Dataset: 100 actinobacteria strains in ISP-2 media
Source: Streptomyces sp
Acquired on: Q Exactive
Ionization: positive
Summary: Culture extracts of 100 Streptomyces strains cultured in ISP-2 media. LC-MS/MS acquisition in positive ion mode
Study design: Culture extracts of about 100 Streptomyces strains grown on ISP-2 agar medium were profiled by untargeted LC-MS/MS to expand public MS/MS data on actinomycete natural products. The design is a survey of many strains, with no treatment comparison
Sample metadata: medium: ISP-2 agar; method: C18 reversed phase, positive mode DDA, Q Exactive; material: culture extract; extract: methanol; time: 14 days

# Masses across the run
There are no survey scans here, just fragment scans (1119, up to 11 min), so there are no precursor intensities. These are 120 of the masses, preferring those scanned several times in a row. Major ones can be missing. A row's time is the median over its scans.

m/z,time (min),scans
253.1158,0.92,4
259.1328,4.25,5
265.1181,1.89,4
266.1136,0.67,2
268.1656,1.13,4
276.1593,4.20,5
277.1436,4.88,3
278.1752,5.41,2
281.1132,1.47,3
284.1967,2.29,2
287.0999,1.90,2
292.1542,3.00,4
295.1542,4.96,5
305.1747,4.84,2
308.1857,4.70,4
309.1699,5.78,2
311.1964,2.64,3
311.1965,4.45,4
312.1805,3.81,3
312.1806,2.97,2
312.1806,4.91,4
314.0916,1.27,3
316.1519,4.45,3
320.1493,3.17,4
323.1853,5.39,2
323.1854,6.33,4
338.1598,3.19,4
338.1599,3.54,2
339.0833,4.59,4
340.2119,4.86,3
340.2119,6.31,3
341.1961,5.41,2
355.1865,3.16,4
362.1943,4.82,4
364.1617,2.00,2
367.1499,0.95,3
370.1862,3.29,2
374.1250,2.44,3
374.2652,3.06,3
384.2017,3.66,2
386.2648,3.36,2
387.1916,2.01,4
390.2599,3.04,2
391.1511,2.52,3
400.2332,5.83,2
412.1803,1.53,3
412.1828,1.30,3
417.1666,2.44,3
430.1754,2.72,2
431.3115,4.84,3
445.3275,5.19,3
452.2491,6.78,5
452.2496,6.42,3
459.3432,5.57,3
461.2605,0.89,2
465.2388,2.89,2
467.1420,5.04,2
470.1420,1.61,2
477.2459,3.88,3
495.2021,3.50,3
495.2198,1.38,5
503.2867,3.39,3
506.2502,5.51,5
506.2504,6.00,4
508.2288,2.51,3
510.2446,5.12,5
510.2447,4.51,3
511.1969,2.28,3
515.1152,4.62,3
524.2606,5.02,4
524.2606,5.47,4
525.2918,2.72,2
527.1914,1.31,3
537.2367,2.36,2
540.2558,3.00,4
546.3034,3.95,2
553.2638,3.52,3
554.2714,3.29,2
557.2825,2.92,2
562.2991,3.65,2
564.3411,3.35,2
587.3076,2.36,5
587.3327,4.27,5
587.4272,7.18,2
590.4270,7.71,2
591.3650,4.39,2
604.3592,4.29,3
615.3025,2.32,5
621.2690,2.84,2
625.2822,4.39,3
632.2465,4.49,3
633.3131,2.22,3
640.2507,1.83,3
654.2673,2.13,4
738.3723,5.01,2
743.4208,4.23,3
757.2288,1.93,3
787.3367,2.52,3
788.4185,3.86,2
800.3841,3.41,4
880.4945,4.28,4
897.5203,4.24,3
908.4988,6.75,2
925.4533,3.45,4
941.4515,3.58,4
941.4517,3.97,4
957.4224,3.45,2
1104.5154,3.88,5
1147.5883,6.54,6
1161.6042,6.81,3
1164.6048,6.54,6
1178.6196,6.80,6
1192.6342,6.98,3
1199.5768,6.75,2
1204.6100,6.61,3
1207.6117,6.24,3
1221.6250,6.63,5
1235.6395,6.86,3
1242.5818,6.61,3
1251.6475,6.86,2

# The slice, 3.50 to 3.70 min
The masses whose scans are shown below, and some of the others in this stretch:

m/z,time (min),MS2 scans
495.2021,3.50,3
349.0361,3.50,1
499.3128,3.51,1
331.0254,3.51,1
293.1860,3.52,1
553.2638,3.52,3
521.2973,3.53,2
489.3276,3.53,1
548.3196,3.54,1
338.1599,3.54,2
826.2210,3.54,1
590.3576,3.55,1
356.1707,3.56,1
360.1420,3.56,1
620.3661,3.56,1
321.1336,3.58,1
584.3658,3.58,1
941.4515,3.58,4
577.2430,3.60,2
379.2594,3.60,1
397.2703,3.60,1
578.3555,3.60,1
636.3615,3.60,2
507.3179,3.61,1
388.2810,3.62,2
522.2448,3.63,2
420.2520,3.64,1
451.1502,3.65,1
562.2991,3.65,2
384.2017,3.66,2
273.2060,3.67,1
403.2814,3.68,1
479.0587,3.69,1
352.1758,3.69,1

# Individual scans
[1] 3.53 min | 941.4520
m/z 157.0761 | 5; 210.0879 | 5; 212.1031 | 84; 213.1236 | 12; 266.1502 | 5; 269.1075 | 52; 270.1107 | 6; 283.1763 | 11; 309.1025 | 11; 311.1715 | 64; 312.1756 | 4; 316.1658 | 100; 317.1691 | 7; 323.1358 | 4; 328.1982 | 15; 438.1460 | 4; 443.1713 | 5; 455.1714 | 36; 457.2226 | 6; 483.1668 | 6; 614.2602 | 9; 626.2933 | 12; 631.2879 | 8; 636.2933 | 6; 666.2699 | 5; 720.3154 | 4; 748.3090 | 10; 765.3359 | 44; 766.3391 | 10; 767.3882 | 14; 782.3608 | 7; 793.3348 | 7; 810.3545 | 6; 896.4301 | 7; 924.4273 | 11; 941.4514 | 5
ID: Mass differences fit NH3 to 924.4273. Low-mass fragments fit 157.0761 C10H9N2+.

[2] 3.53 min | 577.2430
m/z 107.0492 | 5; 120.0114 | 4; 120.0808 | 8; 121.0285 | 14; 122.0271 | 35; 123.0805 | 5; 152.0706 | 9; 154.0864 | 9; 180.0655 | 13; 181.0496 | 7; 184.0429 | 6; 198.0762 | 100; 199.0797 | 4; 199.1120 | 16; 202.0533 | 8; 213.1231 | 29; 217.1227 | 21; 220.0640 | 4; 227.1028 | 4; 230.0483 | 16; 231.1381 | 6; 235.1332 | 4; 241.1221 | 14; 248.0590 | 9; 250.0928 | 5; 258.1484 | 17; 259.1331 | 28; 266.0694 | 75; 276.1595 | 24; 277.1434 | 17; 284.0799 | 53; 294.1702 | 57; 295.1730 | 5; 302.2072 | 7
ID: Low-mass fragments fit 154.0864 C8H12NO2+, 152.0706 C8H10NO2+, 120.0808 C8H10N+, 107.0492 C7H7O+.

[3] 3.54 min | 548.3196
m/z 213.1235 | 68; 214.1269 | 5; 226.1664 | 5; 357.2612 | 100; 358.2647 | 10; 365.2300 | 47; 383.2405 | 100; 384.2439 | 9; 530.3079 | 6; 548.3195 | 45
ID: Best ion formula, uncertain: C26H42N7O6+. Confidence 0.57.
Assigned peaks: 548.3195: C26H42N7O6+ (precursor); 530.3079: C26H40N7O5+; 383.2405: C17H31N6O4+; 365.2300: C17H29N6O3+; 357.2612: C16H33N6O3+; 226.1664: C10H20N5O+; 213.1235: C10H17N2O3+

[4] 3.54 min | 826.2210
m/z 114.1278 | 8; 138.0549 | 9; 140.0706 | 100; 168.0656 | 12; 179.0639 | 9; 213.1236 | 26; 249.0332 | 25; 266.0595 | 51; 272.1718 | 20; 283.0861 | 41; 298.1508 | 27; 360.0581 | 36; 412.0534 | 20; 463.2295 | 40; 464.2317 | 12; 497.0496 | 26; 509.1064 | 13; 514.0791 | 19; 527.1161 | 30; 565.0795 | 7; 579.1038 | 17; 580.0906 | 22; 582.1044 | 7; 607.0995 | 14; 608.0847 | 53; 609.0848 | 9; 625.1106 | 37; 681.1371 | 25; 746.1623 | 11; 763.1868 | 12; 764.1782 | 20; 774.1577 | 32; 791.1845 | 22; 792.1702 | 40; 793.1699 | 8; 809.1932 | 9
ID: Mass differences fit H2O + NH3 to 791.1845. Low-mass fragments fit 168.0656 C8H10NO3+, 140.0706 C7H10NO2+, 114.1278 C7H16N+.

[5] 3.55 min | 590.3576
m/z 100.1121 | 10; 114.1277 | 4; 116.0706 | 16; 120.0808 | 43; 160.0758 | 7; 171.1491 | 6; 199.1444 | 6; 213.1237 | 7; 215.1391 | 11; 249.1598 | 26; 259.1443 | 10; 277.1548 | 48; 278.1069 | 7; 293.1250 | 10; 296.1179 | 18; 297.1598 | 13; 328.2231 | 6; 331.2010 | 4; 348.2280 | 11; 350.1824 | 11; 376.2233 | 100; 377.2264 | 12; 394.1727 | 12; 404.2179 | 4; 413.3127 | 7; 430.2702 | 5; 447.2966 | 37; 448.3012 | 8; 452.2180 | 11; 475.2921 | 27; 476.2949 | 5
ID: Low-mass fragments fit 120.0808 C8H10N+, 116.0706 C5H10NO2+, 100.1121 C6H14N+.

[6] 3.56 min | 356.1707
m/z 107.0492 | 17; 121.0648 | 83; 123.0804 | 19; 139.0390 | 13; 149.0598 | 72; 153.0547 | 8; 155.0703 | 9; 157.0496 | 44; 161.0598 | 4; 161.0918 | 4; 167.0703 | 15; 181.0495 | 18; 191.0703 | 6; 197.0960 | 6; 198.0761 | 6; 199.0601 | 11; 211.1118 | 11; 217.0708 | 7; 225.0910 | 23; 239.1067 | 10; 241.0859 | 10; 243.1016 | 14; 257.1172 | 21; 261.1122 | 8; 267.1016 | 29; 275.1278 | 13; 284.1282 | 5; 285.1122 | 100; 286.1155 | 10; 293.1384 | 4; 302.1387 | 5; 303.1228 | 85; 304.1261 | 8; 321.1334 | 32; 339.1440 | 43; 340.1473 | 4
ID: Composition C17H26NO7+; not identified further. Confidence 1.00.
Assigned peaks: 339.1440: C17H23O7+; 321.1334: C17H21O6+; 303.1228: C17H19O5+; 302.1387: C17H20NO4+; 293.1384: C16H21O5+; 285.1122: C17H17O4+; 284.1282: C17H18NO3+; 275.1278: C16H19O4+; 267.1016: C17H15O3+; 261.1122: C15H17O4+; 257.1172: C16H17O3+; 243.1016: C15H15O3+; 241.0859: C15H13O3+; 239.1067: C16H15O2+; 225.0910: C15H13O2+; 217.0708: C9H13O6+; 211.1118: C15H15O+; 199.0601: C9H11O5+; 198.0761: C9H12NO4+; 197.0960: C14H13O+; 191.0703: C11H11O3+; 181.0495: C9H9O4+; 167.0703: C9H11O3+; 161.0598: C10H9O2+; 157.0496: C7H9O4+; 155.0703: C8H11O3+; 153.0547: C8H9O3+; 149.0598: C9H9O2+; 139.0390: C7H7O3+; 123.0804: C8H11O+; 121.0648: C8H9O+; 107.0492: C7H7O+

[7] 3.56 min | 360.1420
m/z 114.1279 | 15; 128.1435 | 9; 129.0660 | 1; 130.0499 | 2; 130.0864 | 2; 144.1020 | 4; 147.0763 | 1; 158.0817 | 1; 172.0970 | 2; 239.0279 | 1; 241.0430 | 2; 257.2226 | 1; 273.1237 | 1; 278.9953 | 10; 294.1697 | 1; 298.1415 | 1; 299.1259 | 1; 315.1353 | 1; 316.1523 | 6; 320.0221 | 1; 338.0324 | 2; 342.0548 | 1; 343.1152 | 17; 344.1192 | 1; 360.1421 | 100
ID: Composition C17H23NNaO6+; not identified further. Another ion of the same compound would help confirm this. Confidence 0.96.
Assigned peaks: 360.1421: C17H23NNaO6+ (precursor); 343.1152: C17H20NaO6+; 316.1523: C16H23NNaO4+; 299.1259: C16H20NaO4+; 298.1415: C16H21NNaO3+; 172.0970: C8H14NO3+; 158.0817: C7H12NO3+; 144.1020: C7H14NO2+; 130.0864: C6H12NO2+; 130.0499: C5H8NO3+; 128.1435: C8H18N+; 114.1279: C7H16N+

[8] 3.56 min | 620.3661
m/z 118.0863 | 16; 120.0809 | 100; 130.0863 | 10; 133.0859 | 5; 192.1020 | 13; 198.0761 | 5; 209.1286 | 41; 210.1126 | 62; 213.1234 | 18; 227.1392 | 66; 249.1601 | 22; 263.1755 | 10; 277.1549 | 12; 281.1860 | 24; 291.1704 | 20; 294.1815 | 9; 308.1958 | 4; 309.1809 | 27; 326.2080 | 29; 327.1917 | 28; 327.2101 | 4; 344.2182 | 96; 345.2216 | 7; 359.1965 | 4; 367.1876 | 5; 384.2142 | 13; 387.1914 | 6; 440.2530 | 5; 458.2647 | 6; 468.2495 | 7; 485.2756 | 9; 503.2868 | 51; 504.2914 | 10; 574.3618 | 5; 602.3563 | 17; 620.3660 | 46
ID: Best ion formula, uncertain: C31H50N5O8+. Confidence 0.57.
Assigned peaks: 620.3660: C31H50N5O8+ (precursor); 602.3563: C31H48N5O7+; 574.3618: C30H48N5O6+; 503.2868: C26H39N4O6+; 485.2756: C26H37N4O5+; 458.2647: C25H36N3O5+; 440.2530: C25H34N3O4+; 387.1914: C21H27N2O5+; 367.1876: C18H27N2O6+; 359.1965: C20H27N2O4+; 344.2182: C16H30N3O5+; 327.1917: C16H27N2O5+; 326.2080: C16H28N3O4+; 309.1809: C16H25N2O4+; 308.1958: C16H26N3O3+; 294.1815: C15H24N3O3+; 291.1704: C16H23N2O3+; 281.1860: C15H25N2O3+; 277.1549: C15H21N2O3+; 263.1755: C15H23N2O2+; 249.1601: C14H21N2O2+; 227.1392: C11H19N2O3+; 213.1234: C10H17N2O3+; 210.1126: C11H16NO3+; 209.1286: C11H17N2O2+; 198.0761: C9H12NO4+; 192.1020: C11H14NO2+; 130.0863: C6H12NO2+; 120.0809: C8H10N+; 118.0863: C5H12NO2+

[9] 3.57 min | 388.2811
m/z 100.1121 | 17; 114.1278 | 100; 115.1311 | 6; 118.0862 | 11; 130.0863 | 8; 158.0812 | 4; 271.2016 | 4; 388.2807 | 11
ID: Likely formula C19H37N3O5 ([M+H]+, ion C19H38N3O5+). Confidence 0.84. Class: Peptidomimetics.
Assigned peaks: 388.2807: C19H38N3O5+ (precursor); 271.2016: C14H27N2O3+; 158.0812: C7H12NO3+; 130.0863: C6H12NO2+; 118.0862: C5H12NO2+; 114.1278: C7H16N+; 100.1121: C6H14N+

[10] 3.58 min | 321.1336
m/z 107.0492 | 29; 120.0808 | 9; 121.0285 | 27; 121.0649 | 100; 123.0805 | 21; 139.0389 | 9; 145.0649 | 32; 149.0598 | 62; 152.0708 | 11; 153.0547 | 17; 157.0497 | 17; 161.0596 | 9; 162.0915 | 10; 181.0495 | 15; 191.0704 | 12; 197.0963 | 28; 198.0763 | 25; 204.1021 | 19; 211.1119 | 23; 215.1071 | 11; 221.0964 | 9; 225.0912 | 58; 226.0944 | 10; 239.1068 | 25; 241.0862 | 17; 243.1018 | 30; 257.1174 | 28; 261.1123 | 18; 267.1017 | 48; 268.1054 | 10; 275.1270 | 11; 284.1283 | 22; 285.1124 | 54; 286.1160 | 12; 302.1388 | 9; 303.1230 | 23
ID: Composition C17H21O6+; not identified further. Confidence 0.99.
Assigned peaks: 303.1230: C17H19O5+; 285.1124: C17H17O4+; 275.1270: C16H19O4+; 267.1017: C17H15O3+; 261.1123: C15H17O4+; 257.1174: C16H17O3+; 243.1018: C15H15O3+; 241.0862: C15H13O3+; 239.1068: C16H15O2+; 225.0912: C15H13O2+; 221.0964: C16H13O+; 215.1071: C14H15O2+; 211.1119: C15H15O+; 197.0963: C14H13O+; 191.0704: C11H11O3+; 181.0495: C9H9O4+; 161.0596: C10H9O2+; 157.0497: C7H9O4+; 153.0547: C8H9O3+; 149.0598: C9H9O2+; 145.0649: C10H9O+; 139.0389: C7H7O3+; 123.0805: C8H11O+; 121.0649: C8H9O+; 121.0285: C7H5O2+; 107.0492: C7H7O+

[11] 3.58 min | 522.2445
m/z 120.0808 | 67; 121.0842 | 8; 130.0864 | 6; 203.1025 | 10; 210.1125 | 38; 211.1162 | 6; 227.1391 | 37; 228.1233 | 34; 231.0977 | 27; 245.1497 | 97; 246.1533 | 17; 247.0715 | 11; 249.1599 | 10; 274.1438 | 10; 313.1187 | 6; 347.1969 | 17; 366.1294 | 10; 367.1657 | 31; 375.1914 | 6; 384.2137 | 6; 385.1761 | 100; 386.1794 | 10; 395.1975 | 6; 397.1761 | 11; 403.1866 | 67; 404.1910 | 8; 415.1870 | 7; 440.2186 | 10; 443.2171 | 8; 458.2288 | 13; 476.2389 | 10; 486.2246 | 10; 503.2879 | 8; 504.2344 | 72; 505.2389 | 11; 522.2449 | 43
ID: Mass differences fit H2O to 504.2344, CH2O2 + H2O to 458.2288. Low-mass fragments fit 130.0864 C6H12NO2+, 120.0808 C8H10N+.

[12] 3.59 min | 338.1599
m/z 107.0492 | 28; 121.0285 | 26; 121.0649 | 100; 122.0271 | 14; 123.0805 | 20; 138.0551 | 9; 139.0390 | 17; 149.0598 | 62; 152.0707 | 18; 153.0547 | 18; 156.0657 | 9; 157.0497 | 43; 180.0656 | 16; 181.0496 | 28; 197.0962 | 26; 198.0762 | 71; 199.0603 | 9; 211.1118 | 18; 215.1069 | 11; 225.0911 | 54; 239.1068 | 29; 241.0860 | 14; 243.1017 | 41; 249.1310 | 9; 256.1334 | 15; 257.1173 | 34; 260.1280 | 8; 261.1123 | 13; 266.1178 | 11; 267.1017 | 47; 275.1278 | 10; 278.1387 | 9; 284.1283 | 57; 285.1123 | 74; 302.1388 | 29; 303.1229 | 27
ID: Composition C17H24NO6+; not identified further. Confidence 1.00.
Assigned peaks: 303.1229: C17H19O5+; 302.1388: C17H20NO4+; 285.1123: C17H17O4+; 284.1283: C17H18NO3+; 278.1387: C15H20NO4+; 275.1278: C16H19O4+; 267.1017: C17H15O3+; 266.1178: C17H16NO2+; 261.1123: C15H17O4+; 260.1280: C15H18NO3+; 257.1173: C16H17O3+; 256.1334: C16H18NO2+; 243.1017: C15H15O3+; 241.0860: C15H13O3+; 239.1068: C16H15O2+; 225.0911: C15H13O2+; 215.1069: C14H15O2+; 211.1118: C15H15O+; 199.0603: C9H11O5+; 198.0762: C9H12NO4+; 197.0962: C14H13O+; 181.0496: C9H9O4+; 180.0656: C9H10NO3+; 157.0497: C7H9O4+; 156.0657: C7H10NO3+; 153.0547: C8H9O3+; 152.0707: C8H10NO2+; 149.0598: C9H9O2+; 139.0390: C7H7O3+; 138.0551: C7H8NO2+; 123.0805: C8H11O+; 121.0649: C8H9O+; 121.0285: C7H5O2+; 107.0492: C7H7O+

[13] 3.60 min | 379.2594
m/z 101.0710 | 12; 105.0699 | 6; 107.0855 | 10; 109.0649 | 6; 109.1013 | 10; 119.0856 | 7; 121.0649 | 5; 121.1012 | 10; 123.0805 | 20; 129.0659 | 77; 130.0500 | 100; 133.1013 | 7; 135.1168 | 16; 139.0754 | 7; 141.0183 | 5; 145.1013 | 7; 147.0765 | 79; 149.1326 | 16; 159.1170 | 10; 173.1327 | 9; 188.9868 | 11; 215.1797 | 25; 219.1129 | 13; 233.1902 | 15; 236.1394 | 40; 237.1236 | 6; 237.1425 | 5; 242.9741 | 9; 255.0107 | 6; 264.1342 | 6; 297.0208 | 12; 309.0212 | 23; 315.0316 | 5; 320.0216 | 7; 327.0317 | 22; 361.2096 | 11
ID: Likely formula C21H34N2O4 ([M+H]+, ion C21H35N2O4+). Confidence 0.74. Class: Carboxylic acids and derivatives.
Assigned peaks: 237.1236: C12H17N2O3+; 236.1394: C14H20O3+•; 233.1902: C16H25O+; 219.1129: C12H15N2O2+; 215.1797: C16H23+; 173.1327: C13H17+; 159.1170: C12H15+; 149.1326: C11H17+; 147.0765: C5H11N2O3+; 145.1013: C11H13+; 141.0183: C6H5O4+; 139.0754: C8H11O2+; 135.1168: C10H15+; 133.1013: C10H13+; 130.0500: C5H8NO3+; 129.0659: C5H9N2O2+; 123.0805: C8H11O+; 121.1012: C9H13+; 121.0649: C8H9O+; 119.0856: C9H11+; 109.1013: C8H13+; 109.0649: C7H9O+; 107.0855: C8H11+; 105.0699: C8H9+; 101.0710: C4H9N2O+

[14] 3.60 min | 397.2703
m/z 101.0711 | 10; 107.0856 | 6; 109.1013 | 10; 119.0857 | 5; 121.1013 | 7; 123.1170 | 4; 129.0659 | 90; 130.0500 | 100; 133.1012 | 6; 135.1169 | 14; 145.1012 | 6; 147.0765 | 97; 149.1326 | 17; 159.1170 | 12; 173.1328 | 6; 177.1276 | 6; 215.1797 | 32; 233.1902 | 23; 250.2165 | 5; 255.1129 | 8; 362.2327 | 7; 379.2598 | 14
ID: Likely formula C21H36N2O5 ([M+H]+, ion C21H37N2O5+). Confidence 0.83.
Assigned peaks: 379.2598: C21H35N2O4+; 362.2327: C21H32NO4+; 250.2165: C16H28NO+; 233.1902: C16H25O+; 215.1797: C16H23+; 177.1276: C12H17O+; 173.1328: C13H17+; 159.1170: C12H15+; 149.1326: C11H17+; 147.0765: C5H11N2O3+; 145.1012: C11H13+; 135.1169: C10H15+; 133.1012: C10H13+; 130.0500: C5H8NO3+; 129.0659: C5H9N2O2+; 123.1170: C9H15+; 121.1013: C9H13+; 119.0857: C9H11+; 109.1013: C8H13+; 107.0856: C8H11+; 101.0711: C4H9N2O+

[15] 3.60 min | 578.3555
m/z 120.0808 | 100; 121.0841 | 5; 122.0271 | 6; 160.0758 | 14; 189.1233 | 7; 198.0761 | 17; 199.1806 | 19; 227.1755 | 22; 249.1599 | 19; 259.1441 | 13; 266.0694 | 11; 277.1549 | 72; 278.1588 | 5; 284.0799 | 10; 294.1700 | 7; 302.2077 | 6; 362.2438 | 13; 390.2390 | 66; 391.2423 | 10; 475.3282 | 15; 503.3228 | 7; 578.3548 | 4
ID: Likely formula C29H47N5O7 ([M+H]+, ion C29H48N5O7+). Confidence 0.78.
Assigned peaks: 578.3548: C29H48N5O7+ (precursor); 503.3228: C27H43N4O5+; 475.3282: C26H43N4O4+; 390.2390: C21H32N3O4+; 362.2438: C20H32N3O3+; 302.2077: C14H28N3O4+; 277.1549: C15H21N2O3+; 266.0694: C15H10N2O3+•; 259.1441: C15H19N2O2+; 249.1599: C14H21N2O2+; 227.1755: C12H23N2O2+; 199.1806: C11H23N2O+; 198.0761: C9H12NO4+; 189.1233: C8H17N2O3+; 160.0758: C10H10NO+; 120.0808: C8H10N+

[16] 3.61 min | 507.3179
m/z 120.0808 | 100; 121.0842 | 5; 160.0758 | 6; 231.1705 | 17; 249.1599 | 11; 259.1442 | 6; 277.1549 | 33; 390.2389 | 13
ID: Best ion formula, uncertain: C26H43N4O6+. Confidence 0.68.
Assigned peaks: 390.2389: C21H32N3O4+; 277.1549: C15H21N2O3+; 259.1442: C15H19N2O2+; 249.1599: C14H21N2O2+; 231.1705: C11H23N2O3+; 160.0758: C10H10NO+; 120.0808: C8H10N+

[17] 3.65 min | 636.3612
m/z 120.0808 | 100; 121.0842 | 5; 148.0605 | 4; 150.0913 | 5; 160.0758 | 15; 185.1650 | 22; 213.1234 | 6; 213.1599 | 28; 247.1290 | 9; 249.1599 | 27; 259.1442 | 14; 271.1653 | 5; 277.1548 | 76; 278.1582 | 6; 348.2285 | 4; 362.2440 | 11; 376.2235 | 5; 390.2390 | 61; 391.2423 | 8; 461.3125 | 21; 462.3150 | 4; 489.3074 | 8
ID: Likely formula C31H49N5O9 ([M+H]+, ion C31H50N5O9+). Confidence 0.97. Class: Peptidomimetics.
Assigned peaks: 390.2390: C21H32N3O4+; 376.2235: C20H30N3O4+; 362.2440: C20H32N3O3+; 348.2285: C19H30N3O3+; 277.1548: C15H21N2O3+; 271.1653: C13H23N2O4+; 259.1442: C15H19N2O2+; 249.1599: C14H21N2O2+; 247.1290: C10H19N2O5+; 213.1599: C11H21N2O2+; 213.1234: C10H17N2O3+; 185.1650: C10H21N2O+; 160.0758: C10H10NO+; 150.0913: C9H12NO+; 148.0605: C5H10NO4+; 120.0808: C8H10N+

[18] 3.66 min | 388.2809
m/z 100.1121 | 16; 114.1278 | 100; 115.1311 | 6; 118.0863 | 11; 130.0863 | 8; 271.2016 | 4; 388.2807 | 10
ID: Likely formula C19H37N3O5 ([M+H]+, ion C19H38N3O5+). Confidence 0.84. Class: Peptidomimetics.
Assigned peaks: 388.2807: C19H38N3O5+ (precursor); 271.2016: C14H27N2O3+; 130.0863: C6H12NO2+; 118.0863: C5H12NO2+; 114.1278: C7H16N+; 100.1121: C6H14N+

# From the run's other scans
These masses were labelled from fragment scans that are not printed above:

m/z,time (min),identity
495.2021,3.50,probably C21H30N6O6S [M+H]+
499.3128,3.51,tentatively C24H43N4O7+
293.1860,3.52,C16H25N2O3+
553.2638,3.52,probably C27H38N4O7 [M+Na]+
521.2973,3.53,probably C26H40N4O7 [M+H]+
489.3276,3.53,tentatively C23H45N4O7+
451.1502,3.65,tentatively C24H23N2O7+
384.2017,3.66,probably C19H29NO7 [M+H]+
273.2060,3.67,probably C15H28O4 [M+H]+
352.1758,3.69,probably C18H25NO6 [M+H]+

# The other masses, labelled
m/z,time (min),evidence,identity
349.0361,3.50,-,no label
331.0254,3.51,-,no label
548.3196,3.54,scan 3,tentatively C26H42N7O6+
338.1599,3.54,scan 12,C17H24NO6+
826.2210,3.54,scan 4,no label
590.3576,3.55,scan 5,no label
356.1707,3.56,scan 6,C17H26NO7+
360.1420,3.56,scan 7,probably C17H23NNaO6+
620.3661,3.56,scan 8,tentatively C31H50N5O8+
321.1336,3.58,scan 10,C17H21O6+
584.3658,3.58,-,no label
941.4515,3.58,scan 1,no label
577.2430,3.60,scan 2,no label
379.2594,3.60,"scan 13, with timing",probably [M+H-H2O]+ of the molecule that gives 397.2703 (C21H36N2O5)
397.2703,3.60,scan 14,probably C21H36N2O5 [M+H]+
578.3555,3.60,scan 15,probably C29H47N5O7 [M+H]+
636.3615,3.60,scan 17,probably C31H49N5O9 [M+H]+
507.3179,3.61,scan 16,tentatively C26H43N4O6+
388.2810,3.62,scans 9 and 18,probably C19H37N3O5 [M+H]+
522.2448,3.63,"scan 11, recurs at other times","no label (perhaps background, or a peak's tail)"
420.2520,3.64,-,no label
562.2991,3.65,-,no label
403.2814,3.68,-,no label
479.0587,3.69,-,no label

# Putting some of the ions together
- At 3.60 min, 2 masses probably come from one molecule, C21H36N2O5: 397.2703 [M+H]+ and 379.2594 [M+H-H2O]+.